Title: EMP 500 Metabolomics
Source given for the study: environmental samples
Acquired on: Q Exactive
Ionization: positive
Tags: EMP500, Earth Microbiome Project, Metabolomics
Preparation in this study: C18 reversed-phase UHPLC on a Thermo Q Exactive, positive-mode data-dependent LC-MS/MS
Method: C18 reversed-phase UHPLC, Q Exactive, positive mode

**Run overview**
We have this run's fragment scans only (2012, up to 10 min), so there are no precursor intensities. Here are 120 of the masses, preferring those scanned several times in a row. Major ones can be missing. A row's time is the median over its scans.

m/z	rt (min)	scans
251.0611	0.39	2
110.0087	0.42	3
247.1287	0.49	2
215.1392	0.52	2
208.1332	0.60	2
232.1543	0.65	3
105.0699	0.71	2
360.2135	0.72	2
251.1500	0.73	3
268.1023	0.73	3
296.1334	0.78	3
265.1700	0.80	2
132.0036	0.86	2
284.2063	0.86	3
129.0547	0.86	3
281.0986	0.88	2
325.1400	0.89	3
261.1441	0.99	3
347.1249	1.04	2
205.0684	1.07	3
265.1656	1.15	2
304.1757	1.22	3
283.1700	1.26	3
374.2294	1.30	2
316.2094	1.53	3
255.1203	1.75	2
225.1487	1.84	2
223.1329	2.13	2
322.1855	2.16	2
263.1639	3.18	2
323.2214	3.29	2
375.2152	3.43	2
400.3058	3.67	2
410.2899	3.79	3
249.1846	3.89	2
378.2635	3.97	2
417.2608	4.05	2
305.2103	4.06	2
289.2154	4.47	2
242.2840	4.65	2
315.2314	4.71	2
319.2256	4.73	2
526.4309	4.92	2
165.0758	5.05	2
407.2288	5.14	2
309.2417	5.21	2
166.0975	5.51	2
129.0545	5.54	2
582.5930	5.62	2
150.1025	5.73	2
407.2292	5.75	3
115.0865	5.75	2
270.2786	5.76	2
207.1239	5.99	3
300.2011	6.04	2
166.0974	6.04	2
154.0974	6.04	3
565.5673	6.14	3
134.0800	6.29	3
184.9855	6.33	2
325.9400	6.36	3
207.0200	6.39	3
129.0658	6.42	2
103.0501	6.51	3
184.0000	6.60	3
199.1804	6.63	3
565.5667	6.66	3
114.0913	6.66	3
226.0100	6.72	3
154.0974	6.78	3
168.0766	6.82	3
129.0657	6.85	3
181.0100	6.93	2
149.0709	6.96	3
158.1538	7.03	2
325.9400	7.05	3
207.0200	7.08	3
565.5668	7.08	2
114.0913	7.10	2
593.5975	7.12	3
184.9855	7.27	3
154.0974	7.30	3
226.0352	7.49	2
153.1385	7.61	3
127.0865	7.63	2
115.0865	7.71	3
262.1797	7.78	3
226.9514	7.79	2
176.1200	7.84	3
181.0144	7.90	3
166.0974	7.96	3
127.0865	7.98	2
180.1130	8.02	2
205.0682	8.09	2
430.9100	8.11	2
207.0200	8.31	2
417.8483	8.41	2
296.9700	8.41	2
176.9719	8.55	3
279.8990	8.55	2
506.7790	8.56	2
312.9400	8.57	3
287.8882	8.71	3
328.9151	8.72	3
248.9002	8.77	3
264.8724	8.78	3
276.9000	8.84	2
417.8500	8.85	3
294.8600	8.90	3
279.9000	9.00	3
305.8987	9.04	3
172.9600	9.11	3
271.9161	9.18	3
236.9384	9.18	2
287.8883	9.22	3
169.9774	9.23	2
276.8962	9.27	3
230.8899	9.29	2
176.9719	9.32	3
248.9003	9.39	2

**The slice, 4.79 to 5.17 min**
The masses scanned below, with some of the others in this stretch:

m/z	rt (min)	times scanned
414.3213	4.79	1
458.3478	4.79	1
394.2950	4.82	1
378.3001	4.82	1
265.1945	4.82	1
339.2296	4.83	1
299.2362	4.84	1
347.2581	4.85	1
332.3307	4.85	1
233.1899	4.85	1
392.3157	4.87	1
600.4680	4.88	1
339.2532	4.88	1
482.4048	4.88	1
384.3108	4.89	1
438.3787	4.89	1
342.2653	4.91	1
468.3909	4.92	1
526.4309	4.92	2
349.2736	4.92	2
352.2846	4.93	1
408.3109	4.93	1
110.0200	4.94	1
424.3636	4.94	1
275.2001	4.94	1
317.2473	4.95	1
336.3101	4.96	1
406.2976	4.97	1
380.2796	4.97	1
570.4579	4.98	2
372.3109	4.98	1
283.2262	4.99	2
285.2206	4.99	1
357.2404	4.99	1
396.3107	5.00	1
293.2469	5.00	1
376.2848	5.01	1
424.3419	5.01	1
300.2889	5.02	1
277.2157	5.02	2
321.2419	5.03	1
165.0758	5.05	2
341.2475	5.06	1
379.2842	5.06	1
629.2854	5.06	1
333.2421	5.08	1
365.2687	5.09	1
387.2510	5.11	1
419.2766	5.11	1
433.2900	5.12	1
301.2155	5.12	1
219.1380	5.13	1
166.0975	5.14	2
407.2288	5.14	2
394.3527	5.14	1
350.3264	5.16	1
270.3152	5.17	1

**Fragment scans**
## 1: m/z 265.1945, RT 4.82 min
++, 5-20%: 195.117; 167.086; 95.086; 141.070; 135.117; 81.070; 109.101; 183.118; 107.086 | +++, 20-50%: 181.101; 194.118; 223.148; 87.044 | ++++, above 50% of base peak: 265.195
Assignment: Composition C20H25+; not identified further. Estimated probability 0.99.
Annotated peaks: 81.070 = C6H9+; 95.086 = C7H11+; 107.086 = C8H11+; 109.101 = C8H13+; 135.117 = C10H15+; 141.070 = C11H9+; 167.086 = C13H11+ (loss of C7H14); 181.101 = C14H13+ (loss of C6H12); 183.118 = C14H15+ (loss of C6H10); 195.117 = C15H15+ (loss of C5H10); 223.148 = C17H19+ (loss of C3H6); 265.195 = precursor

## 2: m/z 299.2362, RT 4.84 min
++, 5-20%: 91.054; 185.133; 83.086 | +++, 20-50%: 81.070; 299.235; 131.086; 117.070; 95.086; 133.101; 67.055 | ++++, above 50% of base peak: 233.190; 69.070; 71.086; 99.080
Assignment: Composition C21H31O+; not identified further. Estimated probability 0.98.
Annotated peaks: 67.055 = C5H7+; 69.070 = C5H9+; 71.086 = C5H11+; 81.070 = C6H9+; 83.086 = C6H11+; 91.054 = C7H7+; 95.086 = C7H11+; 99.080 = C6H11O+; 117.070 = C9H9+; 131.086 = C10H11+; 133.101 = C10H13+; 185.133 = C14H17+; 233.190 = C16H25O+ (loss of C5H6); 299.235 = precursor

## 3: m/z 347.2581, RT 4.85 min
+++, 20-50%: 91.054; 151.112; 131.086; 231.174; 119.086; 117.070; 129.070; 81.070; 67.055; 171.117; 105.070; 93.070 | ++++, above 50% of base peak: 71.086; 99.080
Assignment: Composition C22H35O3+; not identified further. Estimated probability 1.00.
Annotated peaks: 67.055 = C5H7+; 71.086 = C5H11+; 81.070 = C6H9+; 91.054 = C7H7+; 93.070 = C7H9+; 99.080 = C6H11O+; 105.070 = C8H9+; 117.070 = C9H9+; 119.086 = C9H11+; 129.070 = C10H9+; 131.086 = C10H11+; 151.112 = C10H15O+; 171.117 = C13H15+; 231.174 = C16H23O+

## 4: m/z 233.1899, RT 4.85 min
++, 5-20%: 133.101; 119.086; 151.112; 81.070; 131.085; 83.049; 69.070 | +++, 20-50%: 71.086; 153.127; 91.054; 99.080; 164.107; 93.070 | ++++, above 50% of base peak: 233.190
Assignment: Composition C16H25O+; not identified further. Estimated probability 1.00.
Annotated peaks: 69.070 = C5H9+; 71.086 = C5H11+; 81.070 = C6H9+; 83.049 = C5H7O+; 91.054 = C7H7+; 93.070 = C7H9+; 99.080 = C6H11O+; 119.086 = C9H11+; 131.085 = C10H11+; 133.101 = C10H13+; 151.112 = C10H15O+ (loss of C6H10); 153.127 = C10H17O+ (loss of C6H8); 233.190 = precursor

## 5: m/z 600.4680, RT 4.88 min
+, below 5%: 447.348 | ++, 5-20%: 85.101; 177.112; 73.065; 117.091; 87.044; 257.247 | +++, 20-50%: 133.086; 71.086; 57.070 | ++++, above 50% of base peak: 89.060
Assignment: [M+NH4]+ of Polidocanol (C30H62O10); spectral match. CCCCCCCCCCCCOCCOCCOCCOCCOCCOCCOCCOCCOCCO Chain, branch and double-bond positions are not determined.
Annotated peaks: 57.070 = C4H9+; 71.086 = C5H11+; 73.065 = C4H9O+; 85.101 = C6H13+; 89.060 = C4H9O2+; 117.091 = C6H13O2+; 133.086 = C6H13O3+; 177.112 = C8H17O4+; 257.247 = C16H33O2+

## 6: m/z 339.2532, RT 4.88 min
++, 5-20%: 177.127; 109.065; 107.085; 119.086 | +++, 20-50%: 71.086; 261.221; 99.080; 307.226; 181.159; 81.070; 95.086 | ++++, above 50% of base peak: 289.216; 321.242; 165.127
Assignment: Composition C20H35O4+; not identified further. Estimated probability 1.00.
Annotated peaks: 71.086 = C5H11+; 81.070 = C6H9+; 95.086 = C7H11+; 99.080 = C6H11O+; 107.085 = C8H11+; 109.065 = C7H9O+; 119.086 = C9H11+; 165.127 = C11H17O+; 177.127 = C12H17O+; 181.159 = C12H21O+; 261.221 = C18H29O+ (loss of C2H6O3); 289.216 = C19H29O2+; 307.226 = C19H31O3+ (loss of CH4O); 321.242 = C20H33O3+ (loss of H2O)

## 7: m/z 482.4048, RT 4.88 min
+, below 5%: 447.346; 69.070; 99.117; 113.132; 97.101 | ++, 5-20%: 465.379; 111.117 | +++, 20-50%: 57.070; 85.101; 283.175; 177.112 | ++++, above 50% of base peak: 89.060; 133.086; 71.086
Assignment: C25H56NO7+; most likely C25H52O7 as [M+NH4]+. No structure assigned. Estimated probability 1.00. Likely class: Organooxygen compounds.
Annotated peaks: 57.070 = C4H9+; 69.070 = C5H9+; 71.086 = C5H11+; 85.101 = C6H13+; 99.117 = C7H15+; 111.117 = C8H15+; 283.175 = C12H27O7+; 465.379 = C25H53O7+ (loss of NH3)

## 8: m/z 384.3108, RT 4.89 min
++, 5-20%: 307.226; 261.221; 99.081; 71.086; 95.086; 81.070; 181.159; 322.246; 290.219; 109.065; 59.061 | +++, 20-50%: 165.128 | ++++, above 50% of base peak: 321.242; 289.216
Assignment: C22H42NO4+; most likely C22H38O4 as [M+NH4]+. No structure assigned. Estimated probability 0.96.
Annotated peaks: 71.086 = C5H11+; 81.070 = C6H9+; 95.086 = C7H11+; 99.081 = C6H11O+; 109.065 = C7H9O+; 165.128 = C11H17O+; 181.159 = C12H21O+; 289.216 = C19H29O2+; 307.226 = C19H31O3+; 321.242 = C20H33O3+

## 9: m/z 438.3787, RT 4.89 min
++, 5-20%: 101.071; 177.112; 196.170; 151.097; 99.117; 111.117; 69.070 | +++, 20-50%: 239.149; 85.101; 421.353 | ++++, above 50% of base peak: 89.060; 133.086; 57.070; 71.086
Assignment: C23H52NO6+; most likely C23H48O6 as [M+NH4]+. No structure assigned. Estimated probability 0.98. Likely class: Organooxygen compounds.
Annotated peaks: 57.070 = C4H9+; 69.070 = C5H9+; 71.086 = C5H11+; 85.101 = C6H13+; 99.117 = C7H15+; 111.117 = C8H15+; 151.097 = C6H15O4+; 196.170 = C12H22NO+; 239.149 = C10H23O6+; 421.353 = C23H49O6+ (loss of NH3)

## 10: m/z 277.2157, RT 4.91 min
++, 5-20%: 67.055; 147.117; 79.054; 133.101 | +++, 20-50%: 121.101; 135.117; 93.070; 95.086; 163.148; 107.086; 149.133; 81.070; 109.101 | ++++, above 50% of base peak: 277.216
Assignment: Lipid FA 18:3;O (C18H30O3, [M+H-H2O]+), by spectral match. Belongs to fatty acid.
Annotated peaks: 79.054 = C6H7+; 81.070 = C6H9+; 93.070 = C7H9+; 95.086 = C7H11+; 107.086 = C8H11+; 109.101 = C8H13+; 121.101 = C9H13+; 133.101 = C10H13+; 135.117 = C10H15+; 147.117 = C11H15+; 149.133 = C11H17+; 163.148 = C12H19+; 277.216 = precursor

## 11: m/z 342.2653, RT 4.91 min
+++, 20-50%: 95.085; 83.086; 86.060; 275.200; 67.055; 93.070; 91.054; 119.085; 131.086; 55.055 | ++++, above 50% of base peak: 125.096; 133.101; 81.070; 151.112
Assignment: Composition C19H36NO4+; not identified further. Estimated probability 1.00.
Annotated peaks: 55.055 = C4H7+; 67.055 = C5H7+; 81.070 = C6H9+; 83.086 = C6H11+; 91.054 = C7H7+; 93.070 = C7H9+; 95.085 = C7H11+; 119.085 = C9H11+; 125.096 = C8H13O+; 131.086 = C10H11+; 133.101 = C10H13+; 151.112 = C10H15O+; 275.200 = C18H27O2+

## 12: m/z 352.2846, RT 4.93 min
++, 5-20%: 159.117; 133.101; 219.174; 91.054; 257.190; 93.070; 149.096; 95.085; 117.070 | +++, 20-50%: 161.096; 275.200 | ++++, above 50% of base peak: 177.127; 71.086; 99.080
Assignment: Best ion formula, uncertain: C21H38NO3+. Estimated probability 0.63.
Annotated peaks: 71.086 = C5H11+; 91.054 = C7H7+; 93.070 = C7H9+; 95.085 = C7H11+; 99.080 = C6H11O+; 117.070 = C9H9+; 133.101 = C10H13+; 149.096 = C10H13O+; 159.117 = C12H15+; 161.096 = C11H13O+; 177.127 = C12H17O+; 219.174 = C15H23O+; 257.190 = C18H25O+; 275.200 = C18H27O2+

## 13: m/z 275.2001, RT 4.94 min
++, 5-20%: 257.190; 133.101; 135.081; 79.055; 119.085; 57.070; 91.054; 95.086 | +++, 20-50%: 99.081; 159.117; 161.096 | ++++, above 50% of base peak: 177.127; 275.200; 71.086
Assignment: Composition C18H27O2+; not identified further. Estimated probability 1.00.
Annotated peaks: 57.070 = C4H9+; 71.086 = C5H11+; 79.055 = C6H7+; 91.054 = C7H7+; 95.086 = C7H11+; 99.081 = C6H11O+; 119.085 = C9H11+; 133.101 = C10H13+; 135.081 = C9H11O+; 159.117 = C12H15+; 161.096 = C11H13O+; 177.127 = C12H17O+ (loss of C6H10O); 257.190 = C18H25O+ (loss of H2O); 275.200 = precursor

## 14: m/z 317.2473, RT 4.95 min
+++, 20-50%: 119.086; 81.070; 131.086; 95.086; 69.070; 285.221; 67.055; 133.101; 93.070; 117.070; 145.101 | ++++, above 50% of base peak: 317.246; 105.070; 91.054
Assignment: Composition C21H33O2+; not identified further. Estimated probability 1.00.
Annotated peaks: 67.055 = C5H7+; 69.070 = C5H9+; 81.070 = C6H9+; 91.054 = C7H7+; 93.070 = C7H9+; 95.086 = C7H11+; 105.070 = C8H9+; 117.070 = C9H9+; 119.086 = C9H11+; 131.086 = C10H11+; 133.101 = C10H13+; 145.101 = C11H13+; 285.221 = C20H29O+ (loss of CH4O); 317.246 = precursor

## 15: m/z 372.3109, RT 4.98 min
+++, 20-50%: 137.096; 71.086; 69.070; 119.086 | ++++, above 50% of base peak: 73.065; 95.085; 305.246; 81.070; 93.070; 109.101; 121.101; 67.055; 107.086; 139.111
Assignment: Composition C21H42NO4+; not identified further. Estimated probability 1.00.
Annotated peaks: 67.055 = C5H7+; 69.070 = C5H9+; 71.086 = C5H11+; 73.065 = C4H9O+; 81.070 = C6H9+; 93.070 = C7H9+; 95.085 = C7H11+; 107.086 = C8H11+; 109.101 = C8H13+; 119.086 = C9H11+; 121.101 = C9H13+; 137.096 = C9H13O+; 139.111 = C9H15O+; 305.246 = C20H33O2+

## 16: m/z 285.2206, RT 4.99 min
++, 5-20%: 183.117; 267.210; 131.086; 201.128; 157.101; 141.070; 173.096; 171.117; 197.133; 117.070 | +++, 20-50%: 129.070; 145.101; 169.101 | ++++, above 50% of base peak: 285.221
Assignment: Composition C20H29O+; not identified further. Estimated probability 1.00.
Annotated peaks: 117.070 = C9H9+; 129.070 = C10H9+; 131.086 = C10H11+; 141.070 = C11H9+; 145.101 = C11H13+; 157.101 = C12H13+; 169.101 = C13H13+; 171.117 = C13H15+; 173.096 = C12H13O+; 183.117 = C14H15+; 197.133 = C15H17+ (loss of C5H12O); 201.128 = C14H17O+ (loss of C6H12); 267.210 = C20H27+ (loss of H2O); 285.221 = precursor

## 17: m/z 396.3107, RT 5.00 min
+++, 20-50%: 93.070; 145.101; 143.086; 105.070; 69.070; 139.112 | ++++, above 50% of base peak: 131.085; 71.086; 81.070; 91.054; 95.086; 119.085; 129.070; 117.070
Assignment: Composition C23H42NO4+; not identified further. Estimated probability 0.99.
Annotated peaks: 69.070 = C5H9+; 71.086 = C5H11+; 81.070 = C6H9+; 91.054 = C7H7+; 93.070 = C7H9+; 95.086 = C7H11+; 105.070 = C8H9+; 117.070 = C9H9+; 119.085 = C9H11+; 129.070 = C10H9+; 131.085 = C10H11+; 139.112 = C9H15O+; 143.086 = C11H11+; 145.101 = C11H13+

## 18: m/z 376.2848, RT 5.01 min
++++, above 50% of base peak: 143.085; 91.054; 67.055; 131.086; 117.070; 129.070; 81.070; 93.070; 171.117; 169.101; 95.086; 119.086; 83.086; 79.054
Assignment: Composition C23H38NO3+; not identified further. Estimated probability 0.99.
Annotated peaks: 67.055 = C5H7+; 79.054 = C6H7+; 81.070 = C6H9+; 83.086 = C6H11+; 91.054 = C7H7+; 93.070 = C7H9+; 95.086 = C7H11+; 117.070 = C9H9+; 119.086 = C9H11+; 129.070 = C10H9+; 131.086 = C10H11+; 143.085 = C11H11+; 169.101 = C13H13+; 171.117 = C13H15+

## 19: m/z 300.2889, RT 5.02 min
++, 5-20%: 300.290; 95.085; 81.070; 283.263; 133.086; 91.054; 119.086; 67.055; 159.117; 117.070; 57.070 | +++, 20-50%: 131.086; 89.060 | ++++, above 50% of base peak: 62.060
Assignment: NAE 16:0, C18H37NO2, [M+H]+; N-acylethanolamine by its class-specific fragments.
Annotated peaks: 57.070 = C4H9+; 62.060 = C2H8NO+; 67.055 = C5H7+; 81.070 = C6H9+; 91.054 = C7H7+; 95.085 = C7H11+; 119.086 = C9H11+; 283.263 = C18H35O2+ (loss of NH3); 300.290 = precursor

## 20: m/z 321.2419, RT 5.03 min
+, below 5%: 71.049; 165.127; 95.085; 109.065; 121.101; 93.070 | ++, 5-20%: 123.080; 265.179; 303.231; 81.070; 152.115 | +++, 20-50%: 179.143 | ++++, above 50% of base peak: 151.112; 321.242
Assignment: Composition C20H33O3+; not identified further. Estimated probability 1.00.
Annotated peaks: 81.070 = C6H9+; 123.080 = C8H11O+; 151.112 = C10H15O+; 179.143 = C12H19O+; 265.179 = C16H25O3+ (loss of C4H8); 303.231 = C20H31O2+ (loss of H2O); 321.242 = precursor

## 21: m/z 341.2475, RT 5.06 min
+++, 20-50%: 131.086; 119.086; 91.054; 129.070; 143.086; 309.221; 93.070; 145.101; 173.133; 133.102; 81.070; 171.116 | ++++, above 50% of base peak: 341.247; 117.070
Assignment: Composition C23H33O2+; not identified further. Estimated probability 1.00.
Annotated peaks: 81.070 = C6H9+; 91.054 = C7H7+; 93.070 = C7H9+; 117.070 = C9H9+; 119.086 = C9H11+; 129.070 = C10H9+; 131.086 = C10H11+; 133.102 = C10H13+; 143.086 = C11H11+; 145.101 = C11H13+; 171.116 = C13H15+; 173.133 = C13H17+; 309.221 = C22H29O+ (loss of CH4O); 341.247 = precursor

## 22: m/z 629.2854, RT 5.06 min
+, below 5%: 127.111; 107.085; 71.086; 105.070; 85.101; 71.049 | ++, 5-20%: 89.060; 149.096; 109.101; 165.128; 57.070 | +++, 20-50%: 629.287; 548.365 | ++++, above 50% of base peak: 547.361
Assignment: By mass alone: 165.128 C11H17O+, 109.101 C8H13+, 89.060 C4H9O2+, 57.070 C4H9+. Commonly read as 89.060 (polyethylene glycol unit), though other structures fit.

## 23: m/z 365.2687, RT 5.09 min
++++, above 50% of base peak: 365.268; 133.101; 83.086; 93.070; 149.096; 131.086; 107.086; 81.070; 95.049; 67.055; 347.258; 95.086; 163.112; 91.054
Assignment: Composition C22H37O4+; not identified further. Estimated probability 1.00.
Annotated peaks: 67.055 = C5H7+; 81.070 = C6H9+; 83.086 = C6H11+; 91.054 = C7H7+; 93.070 = C7H9+; 95.049 = C6H7O+; 95.086 = C7H11+; 107.086 = C8H11+; 131.086 = C10H11+; 133.101 = C10H13+; 149.096 = C10H13O+; 163.112 = C11H15O+; 347.258 = C22H35O3+ (loss of H2O); 365.268 = precursor

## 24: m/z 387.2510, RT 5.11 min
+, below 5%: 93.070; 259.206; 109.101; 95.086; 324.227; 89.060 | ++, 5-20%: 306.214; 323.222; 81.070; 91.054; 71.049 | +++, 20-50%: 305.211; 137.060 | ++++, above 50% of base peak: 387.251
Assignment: C22H36NaO4+; most likely C22H36O4 as [M+Na]+. No structure assigned. Estimated probability 0.75.
Annotated peaks: 71.049 = C4H7O+; 81.070 = C6H9+; 91.054 = C7H7+; 93.070 = C7H9+; 95.086 = C7H11+; 109.101 = C8H13+; 137.060 = C8H9O2+; 259.206 = C18H27O+; 305.211 = C19H29O3+ (loss of C3H7NaO); 323.222 = C19H31O4+ (loss of C3H5Na); 387.251 = precursor

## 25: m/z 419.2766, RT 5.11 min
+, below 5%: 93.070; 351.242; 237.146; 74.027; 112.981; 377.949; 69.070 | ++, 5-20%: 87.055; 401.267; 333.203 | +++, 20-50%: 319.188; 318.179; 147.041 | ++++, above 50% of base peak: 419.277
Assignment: C23H40NaO5+; most likely C23H40O5 as [M+Na]+. No structure assigned. This scan alone may not settle the call. Estimated probability 0.80.
Annotated peaks: 69.070 = C5H9+; 93.070 = C7H9+; 147.041 = C7H8NaO2+; 237.146 = C12H22NaO3+; 318.179 = C17H27NaO4+•; 319.188 = C17H28NaO4+; 333.203 = C18H30NaO4+ (loss of C5H10O); 401.267 = C23H38NaO4+ (loss of H2O); 419.277 = precursor

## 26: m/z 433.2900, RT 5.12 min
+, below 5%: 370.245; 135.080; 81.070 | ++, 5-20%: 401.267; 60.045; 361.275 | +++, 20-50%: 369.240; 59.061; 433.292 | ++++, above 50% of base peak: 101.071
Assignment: Best ion formula, uncertain: C24H42NaO5+. This scan alone may not settle the call. Some main peaks are unassigned, so the spectrum may be mixed.

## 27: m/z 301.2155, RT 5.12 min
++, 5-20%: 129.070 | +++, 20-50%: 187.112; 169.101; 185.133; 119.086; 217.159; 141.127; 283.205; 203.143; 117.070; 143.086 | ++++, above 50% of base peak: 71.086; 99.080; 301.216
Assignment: Composition C20H29O2+; not identified further. Estimated probability 0.99.
Annotated peaks: 71.086 = C5H11+; 99.080 = C6H11O+; 117.070 = C9H9+; 119.086 = C9H11+; 129.070 = C10H9+; 141.127 = C9H17O+; 143.086 = C11H11+; 169.101 = C13H13+; 185.133 = C14H17+; 187.112 = C13H15O+; 203.143 = C14H19O+ (loss of C6H10O); 217.159 = C15H21O+ (loss of C5H8O); 283.205 = C20H27O+ (loss of H2O); 301.216 = precursor

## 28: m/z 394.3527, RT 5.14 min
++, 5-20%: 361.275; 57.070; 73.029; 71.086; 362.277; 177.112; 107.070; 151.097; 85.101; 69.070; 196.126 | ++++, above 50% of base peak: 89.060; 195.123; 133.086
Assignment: C21H48NO5+; most likely C21H44O5 as [M+NH4]+. No structure assigned. Estimated probability 0.96. Likely class: Organooxygen compounds.
Annotated peaks: 57.070 = C4H9+; 69.070 = C5H9+; 71.086 = C5H11+; 73.029 = C3H5O2+; 85.101 = C6H13+; 107.070 = C4H11O3+; 151.097 = C6H15O4+; 195.123 = C8H19O5+
Possible structures for C21H44O5 [M+NH4]+ (probability): 2-[2-[2-(2-tridecoxyethoxy)ethoxy]ethoxy]ethanol, CCCCCCCCCCCCCOCCOCCOCCOCCO 0.13; 2-[2-[2-(2-tridecan-7-yloxyethoxy)ethoxy]ethoxy]ethanol, CCCCCCC(CCCCCC)OCCOCCOCCOCCO 0.06; CCCCCCCCCCCC(C)OCCOCCOCCOCCO (in silico) 0.04; not listed 0.77

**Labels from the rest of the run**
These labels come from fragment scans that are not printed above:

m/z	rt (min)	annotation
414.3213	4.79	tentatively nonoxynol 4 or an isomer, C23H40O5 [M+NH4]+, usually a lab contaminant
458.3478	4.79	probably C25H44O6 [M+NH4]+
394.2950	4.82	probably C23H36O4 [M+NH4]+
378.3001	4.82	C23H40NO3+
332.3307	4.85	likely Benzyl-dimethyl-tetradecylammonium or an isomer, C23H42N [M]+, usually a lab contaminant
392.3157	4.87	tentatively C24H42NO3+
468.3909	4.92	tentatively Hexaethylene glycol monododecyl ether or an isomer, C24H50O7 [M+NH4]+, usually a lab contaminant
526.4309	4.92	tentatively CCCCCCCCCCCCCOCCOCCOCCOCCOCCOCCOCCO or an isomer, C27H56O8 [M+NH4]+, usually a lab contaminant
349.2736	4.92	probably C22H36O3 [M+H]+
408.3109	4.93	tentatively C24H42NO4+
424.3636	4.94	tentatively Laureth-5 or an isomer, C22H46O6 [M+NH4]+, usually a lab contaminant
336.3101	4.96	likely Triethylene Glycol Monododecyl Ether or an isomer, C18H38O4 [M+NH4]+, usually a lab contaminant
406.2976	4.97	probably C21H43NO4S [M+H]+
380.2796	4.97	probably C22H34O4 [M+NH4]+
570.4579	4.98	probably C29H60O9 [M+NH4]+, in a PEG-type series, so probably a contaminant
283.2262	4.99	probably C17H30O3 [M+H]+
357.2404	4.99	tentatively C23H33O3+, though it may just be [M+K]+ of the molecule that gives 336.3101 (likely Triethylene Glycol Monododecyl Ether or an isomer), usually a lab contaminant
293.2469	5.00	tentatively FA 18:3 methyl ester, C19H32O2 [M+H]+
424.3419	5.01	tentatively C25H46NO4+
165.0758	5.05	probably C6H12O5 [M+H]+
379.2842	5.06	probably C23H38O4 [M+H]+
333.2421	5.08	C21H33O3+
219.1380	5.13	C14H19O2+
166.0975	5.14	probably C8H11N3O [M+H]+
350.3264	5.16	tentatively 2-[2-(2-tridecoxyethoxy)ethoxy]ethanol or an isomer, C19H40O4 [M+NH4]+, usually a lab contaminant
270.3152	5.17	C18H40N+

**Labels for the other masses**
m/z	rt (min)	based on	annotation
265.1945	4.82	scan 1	C20H25+
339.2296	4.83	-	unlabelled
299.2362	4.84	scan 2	C21H31O+
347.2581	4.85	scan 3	C22H35O3+
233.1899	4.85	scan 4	C16H25O+
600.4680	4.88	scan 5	putatively Polidocanol or an isomer, C30H62O10 [M+NH4]+, usually a lab contaminant
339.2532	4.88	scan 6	C20H35O4+
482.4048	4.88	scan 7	probably C25H52O7 [M+NH4]+, in a PEG-type series, so probably a contaminant
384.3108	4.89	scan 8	probably C22H38O4 [M+NH4]+
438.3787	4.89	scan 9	probably C23H48O6 [M+NH4]+, in a PEG-type series, so probably a contaminant
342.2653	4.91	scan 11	C19H36NO4+
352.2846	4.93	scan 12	tentatively C21H38NO3+
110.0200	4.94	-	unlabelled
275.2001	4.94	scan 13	C18H27O2+
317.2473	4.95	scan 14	C21H33O2+
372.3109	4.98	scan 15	C21H42NO4+
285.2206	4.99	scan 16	C20H29O+
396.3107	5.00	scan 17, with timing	probably [M+NH4]+ of the molecule that gives 379.2842 (C23H38O4)
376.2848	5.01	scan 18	C23H38NO3+
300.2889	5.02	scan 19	NAE 16:0, C18H37NO2 [M+H]+
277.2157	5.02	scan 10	putatively FA 18:3;O, C18H30O3 [M+H-H2O]+
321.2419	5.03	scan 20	C20H33O3+
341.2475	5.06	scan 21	C23H33O2+
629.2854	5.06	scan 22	unlabelled
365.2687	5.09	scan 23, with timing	probably [M+H]+ of the molecule that gives 387.2510 (C22H36O4)
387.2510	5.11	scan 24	probably C22H36O4 [M+Na]+
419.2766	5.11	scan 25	probably C23H40O5 [M+Na]+
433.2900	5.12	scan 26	tentatively C24H42NaO5+ (the spectrum may be mixed)
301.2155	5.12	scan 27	C20H29O2+
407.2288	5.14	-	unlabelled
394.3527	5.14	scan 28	probably C21H44O5 [M+NH4]+, in a PEG-type series, so probably a contaminant

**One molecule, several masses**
- At 5.06 min, 2 masses probably come from one molecule, C23H38O4: 379.2842 [M+H]+ and 396.3107 [M+NH4]+.
- At 5.11 min, 2 masses probably come from one molecule, C22H36O4: 387.2510 [M+Na]+ and 365.2687 [M+H]+.